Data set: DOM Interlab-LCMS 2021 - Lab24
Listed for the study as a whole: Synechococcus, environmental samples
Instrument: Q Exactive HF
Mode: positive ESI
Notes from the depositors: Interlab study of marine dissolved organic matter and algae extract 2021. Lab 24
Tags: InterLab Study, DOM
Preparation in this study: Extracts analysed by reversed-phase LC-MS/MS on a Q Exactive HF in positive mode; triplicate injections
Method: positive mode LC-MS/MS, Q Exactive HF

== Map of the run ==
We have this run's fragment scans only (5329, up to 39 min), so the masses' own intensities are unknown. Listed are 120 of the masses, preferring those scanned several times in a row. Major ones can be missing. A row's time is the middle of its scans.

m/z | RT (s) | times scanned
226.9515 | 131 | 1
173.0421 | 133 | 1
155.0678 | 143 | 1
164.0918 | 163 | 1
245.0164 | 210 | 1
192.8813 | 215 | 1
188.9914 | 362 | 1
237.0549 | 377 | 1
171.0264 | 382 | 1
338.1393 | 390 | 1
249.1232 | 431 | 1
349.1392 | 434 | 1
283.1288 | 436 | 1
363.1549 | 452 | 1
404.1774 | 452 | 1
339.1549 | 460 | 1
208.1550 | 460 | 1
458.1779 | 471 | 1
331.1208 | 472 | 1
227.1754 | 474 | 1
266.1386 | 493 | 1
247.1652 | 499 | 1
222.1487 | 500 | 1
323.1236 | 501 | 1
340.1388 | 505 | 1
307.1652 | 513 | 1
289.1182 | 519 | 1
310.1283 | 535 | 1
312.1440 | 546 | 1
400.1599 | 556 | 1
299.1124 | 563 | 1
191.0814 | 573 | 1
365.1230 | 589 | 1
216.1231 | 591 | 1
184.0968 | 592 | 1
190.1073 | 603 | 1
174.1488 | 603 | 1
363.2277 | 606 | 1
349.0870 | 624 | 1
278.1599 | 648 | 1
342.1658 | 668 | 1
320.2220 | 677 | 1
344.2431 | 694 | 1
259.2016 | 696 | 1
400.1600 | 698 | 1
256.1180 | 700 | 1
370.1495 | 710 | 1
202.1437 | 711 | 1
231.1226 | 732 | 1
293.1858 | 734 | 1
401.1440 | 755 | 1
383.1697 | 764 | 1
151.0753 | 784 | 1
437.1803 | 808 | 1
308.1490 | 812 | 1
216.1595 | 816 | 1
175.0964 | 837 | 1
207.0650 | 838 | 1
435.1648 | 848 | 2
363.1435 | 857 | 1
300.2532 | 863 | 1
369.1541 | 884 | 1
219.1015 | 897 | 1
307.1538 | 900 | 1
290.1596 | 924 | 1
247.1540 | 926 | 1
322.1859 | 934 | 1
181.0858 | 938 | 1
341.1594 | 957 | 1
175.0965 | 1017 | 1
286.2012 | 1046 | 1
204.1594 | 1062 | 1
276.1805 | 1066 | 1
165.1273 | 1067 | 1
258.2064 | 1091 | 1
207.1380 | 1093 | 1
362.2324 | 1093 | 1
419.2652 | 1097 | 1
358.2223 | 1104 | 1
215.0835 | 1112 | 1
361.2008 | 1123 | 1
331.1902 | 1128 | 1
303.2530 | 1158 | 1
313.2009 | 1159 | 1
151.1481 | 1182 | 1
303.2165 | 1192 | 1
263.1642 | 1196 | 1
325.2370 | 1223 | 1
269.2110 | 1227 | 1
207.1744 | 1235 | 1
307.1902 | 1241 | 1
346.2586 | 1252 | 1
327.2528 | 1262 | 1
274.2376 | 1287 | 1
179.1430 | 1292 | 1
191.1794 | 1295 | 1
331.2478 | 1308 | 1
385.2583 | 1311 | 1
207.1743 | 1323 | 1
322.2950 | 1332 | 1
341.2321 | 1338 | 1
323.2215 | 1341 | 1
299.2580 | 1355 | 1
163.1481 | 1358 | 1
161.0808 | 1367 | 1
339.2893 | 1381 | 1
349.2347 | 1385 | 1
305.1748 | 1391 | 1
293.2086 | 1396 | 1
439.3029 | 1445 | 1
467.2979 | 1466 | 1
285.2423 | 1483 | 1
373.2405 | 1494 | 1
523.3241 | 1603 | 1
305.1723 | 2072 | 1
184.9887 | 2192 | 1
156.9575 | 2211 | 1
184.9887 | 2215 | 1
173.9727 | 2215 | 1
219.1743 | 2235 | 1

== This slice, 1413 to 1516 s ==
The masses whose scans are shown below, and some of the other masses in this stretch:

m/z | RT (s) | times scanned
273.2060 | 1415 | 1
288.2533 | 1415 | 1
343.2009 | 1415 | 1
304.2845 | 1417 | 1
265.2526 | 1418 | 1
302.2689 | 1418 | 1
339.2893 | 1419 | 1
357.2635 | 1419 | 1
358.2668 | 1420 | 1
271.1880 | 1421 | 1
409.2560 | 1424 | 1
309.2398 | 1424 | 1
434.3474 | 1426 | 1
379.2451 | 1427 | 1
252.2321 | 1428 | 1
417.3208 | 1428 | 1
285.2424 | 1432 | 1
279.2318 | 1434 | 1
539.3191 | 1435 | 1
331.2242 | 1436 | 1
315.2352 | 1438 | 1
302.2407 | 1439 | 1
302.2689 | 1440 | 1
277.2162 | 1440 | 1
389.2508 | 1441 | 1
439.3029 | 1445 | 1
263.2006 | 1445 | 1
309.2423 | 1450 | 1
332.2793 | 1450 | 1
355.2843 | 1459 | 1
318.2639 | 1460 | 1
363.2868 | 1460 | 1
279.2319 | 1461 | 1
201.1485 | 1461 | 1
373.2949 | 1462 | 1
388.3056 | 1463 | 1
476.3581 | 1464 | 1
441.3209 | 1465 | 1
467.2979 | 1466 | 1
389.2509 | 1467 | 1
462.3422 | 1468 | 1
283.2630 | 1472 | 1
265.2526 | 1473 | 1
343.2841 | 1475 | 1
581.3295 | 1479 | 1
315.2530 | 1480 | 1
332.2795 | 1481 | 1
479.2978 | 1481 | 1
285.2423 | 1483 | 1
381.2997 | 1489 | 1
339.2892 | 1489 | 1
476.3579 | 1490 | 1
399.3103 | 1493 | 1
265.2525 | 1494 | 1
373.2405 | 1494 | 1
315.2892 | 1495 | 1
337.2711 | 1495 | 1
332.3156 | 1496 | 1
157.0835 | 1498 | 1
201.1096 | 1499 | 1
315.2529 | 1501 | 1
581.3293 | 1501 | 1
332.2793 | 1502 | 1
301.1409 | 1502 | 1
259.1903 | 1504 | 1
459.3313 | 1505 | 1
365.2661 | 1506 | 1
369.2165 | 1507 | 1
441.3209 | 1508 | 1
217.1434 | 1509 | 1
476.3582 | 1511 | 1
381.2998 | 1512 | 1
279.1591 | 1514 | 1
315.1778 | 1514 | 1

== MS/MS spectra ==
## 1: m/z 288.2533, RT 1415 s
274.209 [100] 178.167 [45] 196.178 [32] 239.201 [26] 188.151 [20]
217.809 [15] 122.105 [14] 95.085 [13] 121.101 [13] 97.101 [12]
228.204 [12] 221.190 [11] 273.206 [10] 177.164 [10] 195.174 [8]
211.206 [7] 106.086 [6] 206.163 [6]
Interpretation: Likely formula C16H30O3 ([M+NH4]+, ion C16H34NO3+). Some main peaks are unassigned, so the spectrum may be mixed.

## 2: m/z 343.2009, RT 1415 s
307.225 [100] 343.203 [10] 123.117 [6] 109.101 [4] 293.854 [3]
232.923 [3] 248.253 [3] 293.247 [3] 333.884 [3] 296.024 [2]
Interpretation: Precursor loses HCl to 307.225. Low-mass fragments fit 123.117 C9H15+. No confident formula. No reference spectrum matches.

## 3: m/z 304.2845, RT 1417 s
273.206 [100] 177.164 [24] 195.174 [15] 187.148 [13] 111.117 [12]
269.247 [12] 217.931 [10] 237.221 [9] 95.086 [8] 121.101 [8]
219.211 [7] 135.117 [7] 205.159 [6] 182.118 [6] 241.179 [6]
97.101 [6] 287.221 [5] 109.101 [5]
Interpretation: Tentative composition C17H38NO3+. The call may need more than this one scan. Some main peaks are unassigned, so the spectrum may be mixed.

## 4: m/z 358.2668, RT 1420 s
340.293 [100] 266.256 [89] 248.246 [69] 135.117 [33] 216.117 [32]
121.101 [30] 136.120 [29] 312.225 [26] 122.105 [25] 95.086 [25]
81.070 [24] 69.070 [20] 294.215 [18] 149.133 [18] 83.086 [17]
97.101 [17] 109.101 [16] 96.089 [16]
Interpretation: Composition C20H37O5+; not identified further. The selected precursor is its M+1 isotope peak.

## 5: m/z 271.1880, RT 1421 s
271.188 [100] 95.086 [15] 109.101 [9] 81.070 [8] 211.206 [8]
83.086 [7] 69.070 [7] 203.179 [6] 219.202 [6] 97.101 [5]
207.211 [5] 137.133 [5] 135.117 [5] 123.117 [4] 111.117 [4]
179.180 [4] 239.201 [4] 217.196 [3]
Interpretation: Likely formula C13H28O4 ([M+Na]+, ion C13H28NaO4+). Confidence 0.80. Likely class: Organooxygen compounds. Another ion of the same compound would help confirm this.
Fragment ions:
  m/z 271.188 C13H28NaO4+ (precursor)
  m/z 179.180 C13H23+
  m/z 137.133 C10H17+
  m/z 135.117 C10H15+
  m/z 123.117 C9H15+
  m/z 111.117 C8H15+
  m/z 109.101 C8H13+
  m/z 97.101 C7H13+
  m/z 95.086 C7H11+
  m/z 83.086 C6H11+
  m/z 81.070 C6H9+
  m/z 69.070 C5H9+

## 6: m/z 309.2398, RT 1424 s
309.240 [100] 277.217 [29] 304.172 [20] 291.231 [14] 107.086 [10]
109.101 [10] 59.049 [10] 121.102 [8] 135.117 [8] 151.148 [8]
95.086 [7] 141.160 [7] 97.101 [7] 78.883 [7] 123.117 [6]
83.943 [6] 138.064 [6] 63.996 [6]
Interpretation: Low-mass fragments fit 109.101 C8H13+, 107.086 C8H11+, 97.101 C7H13+, 95.086 C7H11+, 59.049 C3H7O+. No confident formula. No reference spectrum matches.

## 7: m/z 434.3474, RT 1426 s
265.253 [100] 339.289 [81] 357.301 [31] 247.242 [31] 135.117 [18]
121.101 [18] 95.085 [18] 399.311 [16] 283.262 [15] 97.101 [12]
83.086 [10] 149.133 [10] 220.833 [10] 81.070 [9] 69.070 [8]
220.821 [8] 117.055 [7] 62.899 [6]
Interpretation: Likely formula C23H44O6 ([M+NH4]+, ion C23H48NO6+). Confidence 0.97.
Fragment ions:
  m/z 399.311 C23H43O5+
  m/z 357.301 C21H41O4+
  m/z 339.289 C21H39O3+
  m/z 149.133 C11H17+
  m/z 135.117 C10H15+
  m/z 121.101 C9H13+
  m/z 117.055 C5H9O3+
  m/z 97.101 C7H13+
  m/z 95.085 C7H11+
  m/z 83.086 C6H11+
  m/z 81.070 C6H9+
  m/z 69.070 C5H9+

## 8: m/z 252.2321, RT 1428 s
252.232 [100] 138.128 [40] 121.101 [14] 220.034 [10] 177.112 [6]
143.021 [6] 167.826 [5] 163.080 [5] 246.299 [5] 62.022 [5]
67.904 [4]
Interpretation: Tentative composition C16H30NO+. A better scan would help confirm this. Confidence 0.75.
Fragment ions:
  m/z 252.232 C16H30NO+ (precursor)
  m/z 138.128 C9H16N+
  m/z 121.101 C9H13+

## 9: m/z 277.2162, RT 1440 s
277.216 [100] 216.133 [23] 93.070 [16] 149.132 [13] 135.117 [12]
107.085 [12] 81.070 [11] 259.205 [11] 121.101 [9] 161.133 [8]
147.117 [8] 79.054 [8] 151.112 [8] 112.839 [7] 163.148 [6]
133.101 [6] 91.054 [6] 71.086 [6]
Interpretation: Composition C18H29O2+; not identified further. Confidence 1.00.
Fragment ions:
  m/z 277.216 C18H29O2+ (precursor)
  m/z 259.205 C18H27O+
  m/z 163.148 C12H19+
  m/z 161.133 C12H17+
  m/z 151.112 C10H15O+
  m/z 149.132 C11H17+
  m/z 147.117 C11H15+
  m/z 135.117 C10H15+
  m/z 133.101 C10H13+
  m/z 121.101 C9H13+
  m/z 107.085 C8H11+
  m/z 93.070 C7H9+
  m/z 91.054 C7H7+
  m/z 81.070 C6H9+
  m/z 79.054 C6H7+
  m/z 71.086 C5H11+

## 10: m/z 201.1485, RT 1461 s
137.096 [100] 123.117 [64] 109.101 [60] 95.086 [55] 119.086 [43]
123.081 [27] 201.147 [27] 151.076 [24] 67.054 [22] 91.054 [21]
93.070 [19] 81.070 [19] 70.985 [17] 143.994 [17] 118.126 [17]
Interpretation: Likely formula C11H20O3 ([M+H]+, ion C11H21O3+). Confidence 0.91.
Fragment ions:
  m/z 201.147 C11H21O3+ (precursor)
  m/z 137.096 C9H13O+
  m/z 123.117 C9H15+
  m/z 123.081 C8H11O+
  m/z 119.086 C9H11+
  m/z 109.101 C8H13+
  m/z 95.086 C7H11+
  m/z 93.070 C7H9+
  m/z 91.054 C7H7+
  m/z 81.070 C6H9+
  m/z 67.054 C5H7+

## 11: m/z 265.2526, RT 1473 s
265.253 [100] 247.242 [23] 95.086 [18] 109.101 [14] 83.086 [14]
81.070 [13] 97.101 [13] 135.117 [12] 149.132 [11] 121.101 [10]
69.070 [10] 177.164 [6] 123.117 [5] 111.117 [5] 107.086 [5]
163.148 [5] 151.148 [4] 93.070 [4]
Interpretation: Composition C18H33O+; not identified further. Confidence 1.00. Likely class: Fatty Acyls.
Fragment ions:
  m/z 265.253 C18H33O+ (precursor)
  m/z 247.242 C18H31+
  m/z 177.164 C13H21+
  m/z 163.148 C12H19+
  m/z 151.148 C11H19+
  m/z 149.132 C11H17+
  m/z 135.117 C10H15+
  m/z 123.117 C9H15+
  m/z 121.101 C9H13+
  m/z 111.117 C8H15+
  m/z 109.101 C8H13+
  m/z 107.086 C8H11+
  m/z 97.101 C7H13+
  m/z 95.086 C7H11+
  m/z 93.070 C7H9+
  m/z 83.086 C6H11+
  m/z 81.070 C6H9+
  m/z 69.070 C5H9+

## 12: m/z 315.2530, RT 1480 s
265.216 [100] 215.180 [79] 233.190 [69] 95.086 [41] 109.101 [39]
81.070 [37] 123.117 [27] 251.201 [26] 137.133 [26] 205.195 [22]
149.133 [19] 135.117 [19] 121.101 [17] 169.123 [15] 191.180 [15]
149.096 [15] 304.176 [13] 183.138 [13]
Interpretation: Likely formula C18H34O4 ([M+H]+, ion C18H35O4+). Confidence 0.92.
Fragment ions:
  m/z 265.216 C17H29O2+
  m/z 251.201 C16H27O2+
  m/z 233.190 C16H25O+
  m/z 215.180 C16H23+
  m/z 205.195 C15H25+
  m/z 183.138 C11H19O2+
  m/z 169.123 C10H17O2+
  m/z 149.133 C11H17+
  m/z 149.096 C10H13O+
  m/z 137.133 C10H17+
  m/z 135.117 C10H15+
  m/z 123.117 C9H15+
  m/z 121.101 C9H13+
  m/z 109.101 C8H13+
  m/z 95.086 C7H11+
  m/z 81.070 C6H9+

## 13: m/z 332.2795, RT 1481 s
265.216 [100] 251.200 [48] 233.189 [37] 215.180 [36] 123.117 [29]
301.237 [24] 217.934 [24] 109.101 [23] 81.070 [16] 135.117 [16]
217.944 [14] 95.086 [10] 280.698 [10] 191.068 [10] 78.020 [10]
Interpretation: Likely formula C18H34O4 ([M+NH4]+, ion C18H38NO4+). Confidence 0.90. Likely class: Fatty Acyls.
Candidates for C18H34O4 [M+NH4]+, with the chance of each:
  Dimethyl hexadecanedioate, COC(=O)CCCCCCCCCCCCCCC(=O)OC 0.10
  none of these 0.90
Fragment ions:
  m/z 301.237 C17H33O4+
  m/z 265.216 C17H29O2+
  m/z 251.200 C16H27O2+
  m/z 233.189 C16H25O+
  m/z 215.180 C16H23+
  m/z 135.117 C10H15+
  m/z 123.117 C9H15+
  m/z 109.101 C8H13+
  m/z 95.086 C7H11+
  m/z 81.070 C6H9+

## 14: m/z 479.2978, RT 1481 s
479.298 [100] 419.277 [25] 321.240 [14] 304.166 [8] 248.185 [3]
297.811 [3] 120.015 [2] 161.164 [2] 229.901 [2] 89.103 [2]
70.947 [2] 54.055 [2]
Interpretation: Likely formula C25H44O7 ([M+Na]+, ion C25H44NaO7+). Confidence 0.97.
Fragment ions:
  m/z 479.298 C25H44NaO7+ (precursor)
  m/z 419.277 C23H40NaO5+
  m/z 321.240 C18H34NaO3+

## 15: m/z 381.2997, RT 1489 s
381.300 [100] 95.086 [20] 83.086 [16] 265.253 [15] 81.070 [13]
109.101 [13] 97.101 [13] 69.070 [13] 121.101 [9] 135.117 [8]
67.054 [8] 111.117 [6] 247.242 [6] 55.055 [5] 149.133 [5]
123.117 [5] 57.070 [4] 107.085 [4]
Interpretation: Composition C23H41O4+; not identified further. Confidence 1.00. Likely class: Glycerolipids.
Fragment ions:
  m/z 381.300 C23H41O4+ (precursor)
  m/z 265.253 C18H33O+
  m/z 247.242 C18H31+
  m/z 149.133 C11H17+
  m/z 135.117 C10H15+
  m/z 123.117 C9H15+
  m/z 121.101 C9H13+
  m/z 111.117 C8H15+
  m/z 109.101 C8H13+
  m/z 107.085 C8H11+
  m/z 97.101 C7H13+
  m/z 95.086 C7H11+
  m/z 83.086 C6H11+
  m/z 81.070 C6H9+
  m/z 69.070 C5H9+
  m/z 67.054 C5H7+
  m/z 57.070 C4H9+
  m/z 55.055 C4H7+

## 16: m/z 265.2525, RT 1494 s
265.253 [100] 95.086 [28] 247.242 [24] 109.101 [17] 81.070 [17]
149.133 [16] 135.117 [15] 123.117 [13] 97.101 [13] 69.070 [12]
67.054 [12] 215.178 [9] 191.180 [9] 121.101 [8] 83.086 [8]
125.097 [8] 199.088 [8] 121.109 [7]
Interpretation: Composition C18H33O+; not identified further. Confidence 1.00.
Fragment ions:
  m/z 265.253 C18H33O+ (precursor)
  m/z 247.242 C18H31+
  m/z 191.180 C14H23+
  m/z 149.133 C11H17+
  m/z 135.117 C10H15+
  m/z 125.097 C8H13O+
  m/z 123.117 C9H15+
  m/z 121.101 C9H13+
  m/z 109.101 C8H13+
  m/z 97.101 C7H13+
  m/z 95.086 C7H11+
  m/z 83.086 C6H11+
  m/z 81.070 C6H9+
  m/z 69.070 C5H9+
  m/z 67.054 C5H7+

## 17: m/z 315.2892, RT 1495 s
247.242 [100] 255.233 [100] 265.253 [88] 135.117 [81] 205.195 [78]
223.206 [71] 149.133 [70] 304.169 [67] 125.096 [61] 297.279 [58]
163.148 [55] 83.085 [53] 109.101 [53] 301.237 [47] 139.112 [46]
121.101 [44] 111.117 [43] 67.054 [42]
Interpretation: Likely formula C19H38O3 ([M+H]+, ion C19H39O3+). Confidence 0.97. Likely class: Fatty Acyls.
Fragment ions:
  m/z 297.279 C19H37O2+
  m/z 265.253 C18H33O+
  m/z 255.233 C16H31O2+
  m/z 247.242 C18H31+
  m/z 163.148 C12H19+
  m/z 149.133 C11H17+
  m/z 139.112 C9H15O+
  m/z 135.117 C10H15+
  m/z 125.096 C8H13O+
  m/z 121.101 C9H13+
  m/z 111.117 C8H15+
  m/z 109.101 C8H13+
  m/z 83.085 C6H11+
  m/z 67.054 C5H7+

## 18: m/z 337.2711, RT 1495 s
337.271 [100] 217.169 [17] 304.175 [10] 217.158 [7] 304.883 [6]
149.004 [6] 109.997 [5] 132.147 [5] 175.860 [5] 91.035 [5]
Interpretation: Appears at about the same time as scan 17, and the two masses fit one molecule, C19H38O3, as [M+H]+ there and [M+Na]+ here. The ion is then C19H38NaO3+.

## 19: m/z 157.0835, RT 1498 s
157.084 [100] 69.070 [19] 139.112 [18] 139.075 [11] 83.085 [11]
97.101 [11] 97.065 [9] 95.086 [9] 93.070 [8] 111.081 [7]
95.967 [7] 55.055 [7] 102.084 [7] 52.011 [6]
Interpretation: Tentative composition C6H14NaO3+. The call may need more than this one scan.

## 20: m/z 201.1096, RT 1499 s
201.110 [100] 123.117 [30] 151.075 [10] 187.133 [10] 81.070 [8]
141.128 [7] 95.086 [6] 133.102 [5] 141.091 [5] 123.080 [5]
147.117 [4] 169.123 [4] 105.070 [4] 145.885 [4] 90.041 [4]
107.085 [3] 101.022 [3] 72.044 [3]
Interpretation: Tentative composition C8H18NaO4+. A better scan would help confirm this.

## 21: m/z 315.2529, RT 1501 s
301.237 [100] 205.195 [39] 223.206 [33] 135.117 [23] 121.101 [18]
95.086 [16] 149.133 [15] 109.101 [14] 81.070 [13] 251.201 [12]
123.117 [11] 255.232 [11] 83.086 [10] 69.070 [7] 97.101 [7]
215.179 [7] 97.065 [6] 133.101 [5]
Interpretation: Likely formula C18H34O4 ([M+H]+, ion C18H35O4+). Confidence 0.99.
Fragment ions:
  m/z 301.237 C17H33O4+
  m/z 255.232 C16H31O2+
  m/z 251.201 C16H27O2+
  m/z 223.206 C15H27O+
  m/z 215.179 C16H23+
  m/z 205.195 C15H25+
  m/z 149.133 C11H17+
  m/z 135.117 C10H15+
  m/z 133.101 C10H13+
  m/z 123.117 C9H15+
  m/z 121.101 C9H13+
  m/z 109.101 C8H13+
  m/z 97.101 C7H13+
  m/z 97.065 C6H9O+
  m/z 95.086 C7H11+
  m/z 83.086 C6H11+
  m/z 81.070 C6H9+
  m/z 69.070 C5H9+

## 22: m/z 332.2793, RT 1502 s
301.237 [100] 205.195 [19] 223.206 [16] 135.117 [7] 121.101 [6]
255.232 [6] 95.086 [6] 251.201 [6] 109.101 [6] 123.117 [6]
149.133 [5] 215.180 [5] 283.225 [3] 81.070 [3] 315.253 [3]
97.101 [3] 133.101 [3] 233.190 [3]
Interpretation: Composition C18H38NO4+; not identified further. Confidence 1.00. Likely class: Fatty Acyls.
Fragment ions:
  m/z 301.237 C17H33O4+
  m/z 255.232 C16H31O2+
  m/z 251.201 C16H27O2+
  m/z 223.206 C15H27O+
  m/z 215.180 C16H23+
  m/z 205.195 C15H25+
  m/z 149.133 C11H17+
  m/z 135.117 C10H15+
  m/z 123.117 C9H15+
  m/z 121.101 C9H13+
  m/z 109.101 C8H13+
  m/z 95.086 C7H11+

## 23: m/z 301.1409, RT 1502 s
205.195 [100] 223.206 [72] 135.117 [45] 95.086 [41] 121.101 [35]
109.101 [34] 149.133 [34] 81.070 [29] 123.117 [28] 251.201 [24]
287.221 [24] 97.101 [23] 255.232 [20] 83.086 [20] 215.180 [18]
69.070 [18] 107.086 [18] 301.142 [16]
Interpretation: Composition C16H22NaO4+; not identified further. Confidence 0.96. Likely class: Benzene and substituted derivatives. Another ion of the same compound would help confirm this.
Fragment ions:
  m/z 301.142 C16H22NaO4+ (precursor)
  m/z 149.133 C11H17+
  m/z 135.117 C10H15+
  m/z 123.117 C9H15+
  m/z 121.101 C9H13+
  m/z 109.101 C8H13+
  m/z 107.086 C8H11+
  m/z 97.101 C7H13+
  m/z 95.086 C7H11+
  m/z 83.086 C6H11+
  m/z 81.070 C6H9+
  m/z 69.070 C5H9+

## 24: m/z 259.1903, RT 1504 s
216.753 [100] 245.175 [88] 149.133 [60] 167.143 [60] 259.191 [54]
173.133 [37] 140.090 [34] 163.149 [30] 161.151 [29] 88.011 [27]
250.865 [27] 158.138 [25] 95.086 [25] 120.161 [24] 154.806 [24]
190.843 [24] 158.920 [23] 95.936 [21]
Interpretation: Tentative composition C14H27O4+. A better scan would help confirm this.

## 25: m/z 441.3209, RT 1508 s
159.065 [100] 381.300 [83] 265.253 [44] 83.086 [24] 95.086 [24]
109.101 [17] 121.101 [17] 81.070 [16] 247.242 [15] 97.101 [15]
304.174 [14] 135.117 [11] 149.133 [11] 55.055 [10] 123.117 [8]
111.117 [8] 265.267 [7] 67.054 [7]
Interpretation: Likely formula C25H44O6 ([M+H]+, ion C25H45O6+). Confidence 0.96. Likely class: Glycerolipids.
Fragment ions:
  m/z 381.300 C23H41O4+
  m/z 265.253 C18H33O+
  m/z 247.242 C18H31+
  m/z 159.065 C7H11O4+
  m/z 149.133 C11H17+
  m/z 135.117 C10H15+
  m/z 123.117 C9H15+
  m/z 121.101 C9H13+
  m/z 111.117 C8H15+
  m/z 109.101 C8H13+
  m/z 97.101 C7H13+
  m/z 95.086 C7H11+
  m/z 83.086 C6H11+
  m/z 81.070 C6H9+
  m/z 67.054 C5H7+
  m/z 55.055 C4H7+

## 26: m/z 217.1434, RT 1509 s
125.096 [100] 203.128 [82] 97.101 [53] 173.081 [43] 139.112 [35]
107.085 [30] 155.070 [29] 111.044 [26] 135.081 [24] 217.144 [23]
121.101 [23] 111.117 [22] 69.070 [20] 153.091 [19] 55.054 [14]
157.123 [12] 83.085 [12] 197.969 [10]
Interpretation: Likely formula C11H20O4 ([M+H]+, ion C11H21O4+). Confidence 0.95.
Fragment ions:
  m/z 217.144 C11H21O4+ (precursor)
  m/z 203.128 C10H19O4+
  m/z 173.081 C8H13O4+
  m/z 157.123 C9H17O2+
  m/z 155.070 C8H11O3+
  m/z 153.091 C9H13O2+
  m/z 139.112 C9H15O+
  m/z 135.081 C9H11O+
  m/z 125.096 C8H13O+
  m/z 121.101 C9H13+
  m/z 111.117 C8H15+
  m/z 111.044 C6H7O2+
  m/z 107.085 C8H11+
  m/z 97.101 C7H13+
  m/z 83.085 C6H11+
  m/z 69.070 C5H9+
  m/z 55.054 C4H7+

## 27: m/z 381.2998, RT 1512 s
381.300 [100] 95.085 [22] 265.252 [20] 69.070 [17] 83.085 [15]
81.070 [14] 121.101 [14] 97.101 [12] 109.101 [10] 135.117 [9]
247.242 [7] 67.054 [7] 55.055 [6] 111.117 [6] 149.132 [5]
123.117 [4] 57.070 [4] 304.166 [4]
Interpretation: Composition C23H41O4+; not identified further. Confidence 1.00. Likely class: Glycerolipids.
Fragment ions:
  m/z 381.300 C23H41O4+ (precursor)
  m/z 265.252 C18H33O+
  m/z 247.242 C18H31+
  m/z 149.132 C11H17+
  m/z 135.117 C10H15+
  m/z 123.117 C9H15+
  m/z 121.101 C9H13+
  m/z 111.117 C8H15+
  m/z 109.101 C8H13+
  m/z 97.101 C7H13+
  m/z 95.085 C7H11+
  m/z 83.085 C6H11+
  m/z 81.070 C6H9+
  m/z 69.070 C5H9+
  m/z 67.054 C5H7+
  m/z 57.070 C4H9+
  m/z 55.055 C4H7+

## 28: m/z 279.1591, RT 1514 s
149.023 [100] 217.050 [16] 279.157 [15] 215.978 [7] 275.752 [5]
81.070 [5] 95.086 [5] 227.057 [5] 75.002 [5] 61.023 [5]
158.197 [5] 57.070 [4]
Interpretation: Likely formula C16H22O4 ([M+H]+, ion C16H23O4+). Confidence 0.96. Likely class: Benzene and substituted derivatives.
Candidates for C16H22O4 [M+H]+, with the chance of each:
  Dibutyl phthalate, CCCCOC(=O)c1ccccc1C(=O)OCCCC 0.47
  Diisobutyl phthalate, CC(C)COC(=O)c1ccccc1C(=O)OCC(C)C 0.08
  Octyl hydrogen phthalate, CCCCCCCCOC(=O)c1ccccc1C(=O)O 0.06
  none of these 0.39
Fragment ions:
  m/z 279.157 C16H23O4+ (precursor)
  m/z 149.023 C8H5O3+
  m/z 95.086 C7H11+
  m/z 81.070 C6H9+
  m/z 57.070 C4H9+

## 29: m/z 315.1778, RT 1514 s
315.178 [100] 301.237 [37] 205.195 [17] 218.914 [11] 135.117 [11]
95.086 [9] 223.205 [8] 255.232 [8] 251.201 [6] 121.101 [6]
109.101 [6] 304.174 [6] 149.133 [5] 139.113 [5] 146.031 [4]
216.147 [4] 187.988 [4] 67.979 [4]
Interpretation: Low-mass fragments fit 149.133 C11H17+, 135.117 C10H15+, 121.101 C9H13+, 109.101 C8H13+, 95.086 C7H11+. No confident formula. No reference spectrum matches.

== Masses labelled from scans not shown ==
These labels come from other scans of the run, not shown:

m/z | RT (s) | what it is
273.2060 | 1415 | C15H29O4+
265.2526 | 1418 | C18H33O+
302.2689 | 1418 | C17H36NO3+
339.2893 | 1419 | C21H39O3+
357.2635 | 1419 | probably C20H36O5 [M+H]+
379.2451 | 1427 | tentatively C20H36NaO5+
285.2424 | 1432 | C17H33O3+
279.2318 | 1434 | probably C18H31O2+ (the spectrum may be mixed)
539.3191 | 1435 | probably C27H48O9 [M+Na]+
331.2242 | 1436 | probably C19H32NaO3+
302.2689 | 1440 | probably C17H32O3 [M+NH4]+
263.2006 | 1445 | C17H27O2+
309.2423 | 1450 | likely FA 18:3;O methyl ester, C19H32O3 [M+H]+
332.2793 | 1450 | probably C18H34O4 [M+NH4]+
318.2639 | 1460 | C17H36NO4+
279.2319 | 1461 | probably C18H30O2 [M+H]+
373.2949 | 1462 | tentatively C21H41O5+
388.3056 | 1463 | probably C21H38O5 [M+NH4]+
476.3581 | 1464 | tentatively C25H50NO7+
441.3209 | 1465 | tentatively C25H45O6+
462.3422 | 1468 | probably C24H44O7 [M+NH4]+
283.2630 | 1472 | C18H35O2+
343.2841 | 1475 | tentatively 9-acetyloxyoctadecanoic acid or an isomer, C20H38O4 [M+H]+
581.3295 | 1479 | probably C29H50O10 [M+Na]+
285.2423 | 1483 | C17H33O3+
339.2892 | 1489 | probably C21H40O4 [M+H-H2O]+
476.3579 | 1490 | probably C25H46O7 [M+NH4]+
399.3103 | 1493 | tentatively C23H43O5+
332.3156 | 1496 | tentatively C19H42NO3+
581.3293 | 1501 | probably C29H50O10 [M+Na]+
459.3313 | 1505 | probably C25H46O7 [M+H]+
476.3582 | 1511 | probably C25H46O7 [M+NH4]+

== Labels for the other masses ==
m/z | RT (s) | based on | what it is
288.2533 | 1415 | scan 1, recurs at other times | probably C16H30O3 [M+NH4]+ (the spectrum may be mixed) (perhaps background, or a peak's tail)
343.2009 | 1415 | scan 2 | unlabelled
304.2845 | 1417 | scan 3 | tentatively C17H38NO3+ (the spectrum may be mixed)
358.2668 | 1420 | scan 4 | perhaps an isotope peak of C20H37O5+
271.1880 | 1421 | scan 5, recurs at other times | probably C13H28O4 [M+Na]+ (perhaps background, or a peak's tail)
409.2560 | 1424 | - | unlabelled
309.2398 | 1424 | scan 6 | unlabelled
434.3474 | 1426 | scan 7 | probably C23H44O6 [M+NH4]+
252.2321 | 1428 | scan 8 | tentatively C16H30NO+
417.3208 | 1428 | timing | probably [M+H]+ of the molecule that gives 434.3474 (C23H44O6)
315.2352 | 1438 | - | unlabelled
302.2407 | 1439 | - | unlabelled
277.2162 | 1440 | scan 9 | C18H29O2+
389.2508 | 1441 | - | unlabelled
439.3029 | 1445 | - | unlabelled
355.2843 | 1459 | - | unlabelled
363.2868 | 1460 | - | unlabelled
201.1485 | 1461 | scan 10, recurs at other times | probably C11H20O3 [M+H]+ (perhaps background, or a peak's tail)
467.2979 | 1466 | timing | probably [M+Na]+ of the molecule that gives 462.3422 (C24H44O7)
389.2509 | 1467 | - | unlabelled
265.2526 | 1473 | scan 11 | C18H33O+
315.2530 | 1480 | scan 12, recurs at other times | probably C18H34O4 [M+H]+ (perhaps background, or a peak's tail)
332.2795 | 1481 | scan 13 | probably C18H34O4 [M+NH4]+
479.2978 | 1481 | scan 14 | probably C25H44O7 [M+Na]+
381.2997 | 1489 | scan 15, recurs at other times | C23H41O4+ (perhaps background, or a peak's tail)
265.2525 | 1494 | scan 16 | C18H33O+
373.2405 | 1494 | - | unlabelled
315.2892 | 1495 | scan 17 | probably C19H38O3 [M+H]+
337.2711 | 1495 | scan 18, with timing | probably [M+Na]+ of the molecule that gives 315.2892 (C19H38O3)
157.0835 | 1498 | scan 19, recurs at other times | tentatively C6H14NaO3+ (perhaps background, or a peak's tail)
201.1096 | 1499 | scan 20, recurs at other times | tentatively C8H18NaO4+ (perhaps background, or a peak's tail)
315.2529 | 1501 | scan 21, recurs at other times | probably C18H34O4 [M+H]+ (perhaps background, or a peak's tail)
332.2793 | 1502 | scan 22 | C18H38NO4+
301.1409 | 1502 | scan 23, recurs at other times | probably C16H22NaO4+ (perhaps background, or a peak's tail)
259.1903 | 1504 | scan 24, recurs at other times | tentatively C14H27O4+ (perhaps background, or a peak's tail)
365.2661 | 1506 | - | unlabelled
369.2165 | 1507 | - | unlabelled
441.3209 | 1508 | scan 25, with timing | probably [M+H-H2O]+ of the molecule that gives 459.3313 (C25H46O7)
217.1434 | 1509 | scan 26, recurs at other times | probably C11H20O4 [M+H]+ (perhaps background, or a peak's tail)
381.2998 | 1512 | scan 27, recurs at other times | C23H41O4+ (perhaps background, or a peak's tail)
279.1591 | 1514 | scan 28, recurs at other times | probably C16H22O4 [M+H]+ (perhaps background, or a peak's tail)
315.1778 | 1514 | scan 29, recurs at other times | unlabelled (perhaps background, or a peak's tail)

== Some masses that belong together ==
- At 1426 s, 2 masses probably come from one molecule, C23H44O6: 434.3474 [M+NH4]+ and 417.3208 [M+H]+.
- At 1468 s, 2 masses probably come from one molecule, C24H44O7: 462.3422 [M+NH4]+ and 467.2979 [M+Na]+.
- At 1495 s, 2 masses probably come from one molecule, C19H38O3: 315.2892 [M+H]+ and 337.2711 [M+Na]+.
- At 1505 s, 2 masses probably come from one molecule, C25H46O7: 459.3313 [M+H]+ and 441.3209 [M+H-H2O]+.